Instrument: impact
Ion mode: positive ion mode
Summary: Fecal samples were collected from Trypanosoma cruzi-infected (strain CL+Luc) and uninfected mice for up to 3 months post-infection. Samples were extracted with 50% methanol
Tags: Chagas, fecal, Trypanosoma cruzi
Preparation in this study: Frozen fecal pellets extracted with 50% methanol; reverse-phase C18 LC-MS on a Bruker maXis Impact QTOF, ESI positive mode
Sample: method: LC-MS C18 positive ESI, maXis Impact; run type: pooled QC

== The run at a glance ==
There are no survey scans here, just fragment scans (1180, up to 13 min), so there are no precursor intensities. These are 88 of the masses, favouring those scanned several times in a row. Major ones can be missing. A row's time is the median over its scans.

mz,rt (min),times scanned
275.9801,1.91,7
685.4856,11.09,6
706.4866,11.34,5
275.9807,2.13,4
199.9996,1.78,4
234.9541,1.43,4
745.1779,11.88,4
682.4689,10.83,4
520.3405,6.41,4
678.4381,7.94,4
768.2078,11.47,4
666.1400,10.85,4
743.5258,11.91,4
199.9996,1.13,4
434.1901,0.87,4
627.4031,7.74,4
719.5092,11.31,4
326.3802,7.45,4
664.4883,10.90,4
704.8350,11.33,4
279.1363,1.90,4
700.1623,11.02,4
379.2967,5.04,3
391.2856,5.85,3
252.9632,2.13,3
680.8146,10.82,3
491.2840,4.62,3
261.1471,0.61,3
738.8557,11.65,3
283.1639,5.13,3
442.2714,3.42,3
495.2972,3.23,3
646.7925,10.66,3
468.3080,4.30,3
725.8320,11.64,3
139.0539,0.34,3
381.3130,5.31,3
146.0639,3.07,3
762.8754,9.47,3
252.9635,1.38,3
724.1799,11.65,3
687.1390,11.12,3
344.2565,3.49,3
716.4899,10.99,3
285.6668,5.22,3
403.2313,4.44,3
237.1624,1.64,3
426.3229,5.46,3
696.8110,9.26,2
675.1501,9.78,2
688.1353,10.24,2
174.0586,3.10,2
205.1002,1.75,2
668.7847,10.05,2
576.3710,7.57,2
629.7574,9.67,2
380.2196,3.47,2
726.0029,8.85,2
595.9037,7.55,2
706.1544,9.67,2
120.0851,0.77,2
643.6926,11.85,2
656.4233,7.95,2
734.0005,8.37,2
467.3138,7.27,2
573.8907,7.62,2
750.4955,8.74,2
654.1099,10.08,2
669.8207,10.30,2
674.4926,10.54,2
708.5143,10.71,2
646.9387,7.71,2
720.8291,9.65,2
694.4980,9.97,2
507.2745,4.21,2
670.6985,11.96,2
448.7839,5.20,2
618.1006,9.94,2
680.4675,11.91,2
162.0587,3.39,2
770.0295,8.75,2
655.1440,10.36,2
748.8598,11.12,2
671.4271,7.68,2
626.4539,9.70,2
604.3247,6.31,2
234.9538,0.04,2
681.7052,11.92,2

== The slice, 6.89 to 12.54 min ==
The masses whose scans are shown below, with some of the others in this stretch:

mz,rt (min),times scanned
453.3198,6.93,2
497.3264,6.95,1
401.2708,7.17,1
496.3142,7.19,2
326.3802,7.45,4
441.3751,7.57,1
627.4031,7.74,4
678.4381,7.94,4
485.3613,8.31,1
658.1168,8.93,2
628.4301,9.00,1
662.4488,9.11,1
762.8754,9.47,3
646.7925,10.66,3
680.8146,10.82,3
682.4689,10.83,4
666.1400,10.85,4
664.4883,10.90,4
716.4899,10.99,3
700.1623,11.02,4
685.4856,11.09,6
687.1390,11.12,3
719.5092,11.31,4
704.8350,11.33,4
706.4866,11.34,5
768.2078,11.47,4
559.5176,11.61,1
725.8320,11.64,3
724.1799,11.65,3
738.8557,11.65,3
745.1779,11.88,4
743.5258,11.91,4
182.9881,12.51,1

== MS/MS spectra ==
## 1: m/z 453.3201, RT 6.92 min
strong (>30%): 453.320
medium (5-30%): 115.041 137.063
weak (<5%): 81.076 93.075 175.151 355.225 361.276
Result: Ion C24H46NaO6+, likely [M+Na]+ of C24H46O6; structure open. A better scan would help confirm this.
Assigned peaks:
- 453.320: precursor
- 361.276: C23H37O3+
- 115.041: C5H7O3+

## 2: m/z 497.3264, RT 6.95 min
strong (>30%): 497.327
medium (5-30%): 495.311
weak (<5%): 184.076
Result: Best ion formula, uncertain: C29H46NaO5+. A better scan would help confirm this.

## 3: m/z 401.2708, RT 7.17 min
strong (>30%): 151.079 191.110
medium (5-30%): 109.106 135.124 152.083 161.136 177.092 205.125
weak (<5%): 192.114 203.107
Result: Best ion formula, uncertain: C25H37O4+. Some main peaks are unassigned, so the spectrum may be mixed.

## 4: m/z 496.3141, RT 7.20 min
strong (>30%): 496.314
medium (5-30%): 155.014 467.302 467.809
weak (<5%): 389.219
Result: Best ion formula, uncertain: C24H48O8P+. The selected precursor is its M+1 isotope peak.

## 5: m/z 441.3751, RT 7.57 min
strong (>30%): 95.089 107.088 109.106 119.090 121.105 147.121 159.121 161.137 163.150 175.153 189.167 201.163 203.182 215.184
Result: Ion formula C30H49O2+; adduct and structure open. A better scan would help confirm this. Some main peaks are unassigned, so the spectrum may be mixed.

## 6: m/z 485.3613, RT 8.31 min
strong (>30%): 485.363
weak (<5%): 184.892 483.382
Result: Ion formula C29H50NaO4+; adduct and structure open. This ion alone may not settle the call.

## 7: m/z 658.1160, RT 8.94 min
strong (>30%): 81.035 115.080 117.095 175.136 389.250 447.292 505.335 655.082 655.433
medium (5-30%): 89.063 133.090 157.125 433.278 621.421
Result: Not annotated.

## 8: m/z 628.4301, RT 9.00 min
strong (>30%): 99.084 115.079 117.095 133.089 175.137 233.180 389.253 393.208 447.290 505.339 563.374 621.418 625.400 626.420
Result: Reads as siloxane background ion. A better scan would help confirm this.

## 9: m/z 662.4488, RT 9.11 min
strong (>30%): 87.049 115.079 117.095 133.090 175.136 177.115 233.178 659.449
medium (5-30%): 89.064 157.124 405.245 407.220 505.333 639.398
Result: Best ion formula, uncertain: C34H64NO11+. This spectrum alone may not be enough to confirm it.

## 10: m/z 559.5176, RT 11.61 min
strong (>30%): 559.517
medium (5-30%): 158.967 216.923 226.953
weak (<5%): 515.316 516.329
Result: Reads as inorganic or metal-containing ion.

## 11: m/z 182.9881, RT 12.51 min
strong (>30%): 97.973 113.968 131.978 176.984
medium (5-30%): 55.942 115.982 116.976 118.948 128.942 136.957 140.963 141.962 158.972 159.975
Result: Reads as inorganic or metal-containing ion.

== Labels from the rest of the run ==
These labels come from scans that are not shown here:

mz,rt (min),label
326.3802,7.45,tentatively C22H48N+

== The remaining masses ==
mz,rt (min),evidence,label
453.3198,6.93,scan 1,probably C24H46O6 [M+Na]+
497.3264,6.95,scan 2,tentatively C29H46NaO5+
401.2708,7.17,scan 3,tentatively C25H37O4+ (the spectrum may be mixed)
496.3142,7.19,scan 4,"perhaps an isotope peak of C24H48O8P+, in a PEG-type series, so probably a contaminant"
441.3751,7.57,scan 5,probably C30H49O2+ (the spectrum may be mixed)
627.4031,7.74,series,"likely a PEG-type polymer or detergent, in a series 44.026 Da apart in neutral mass"
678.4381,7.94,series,"likely a PEG-type polymer or detergent, in a series 44.026 Da apart in neutral mass"
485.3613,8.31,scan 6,probably C29H50NaO4+
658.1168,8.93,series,"likely a PEG-type polymer or detergent, in a series 44.026 Da apart in neutral mass"
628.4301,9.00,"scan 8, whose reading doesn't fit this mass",unknown
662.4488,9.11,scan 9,tentatively C34H64NO11+
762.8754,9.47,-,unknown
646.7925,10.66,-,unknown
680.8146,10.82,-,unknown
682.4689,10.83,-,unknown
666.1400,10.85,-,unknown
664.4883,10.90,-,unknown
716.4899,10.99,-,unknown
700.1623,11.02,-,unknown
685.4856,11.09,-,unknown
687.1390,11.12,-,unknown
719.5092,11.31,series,"likely a PEG-type polymer or detergent, in a series 44.026 Da apart in neutral mass"
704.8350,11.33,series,"likely a PEG-type polymer or detergent, in a series 44.026 Da apart in neutral mass"
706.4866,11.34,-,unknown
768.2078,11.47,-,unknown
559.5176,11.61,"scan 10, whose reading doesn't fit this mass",unknown
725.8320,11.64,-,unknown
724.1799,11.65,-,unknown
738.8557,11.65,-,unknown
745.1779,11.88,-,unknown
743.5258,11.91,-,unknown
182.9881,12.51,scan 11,probably an inorganic or metal-containing ion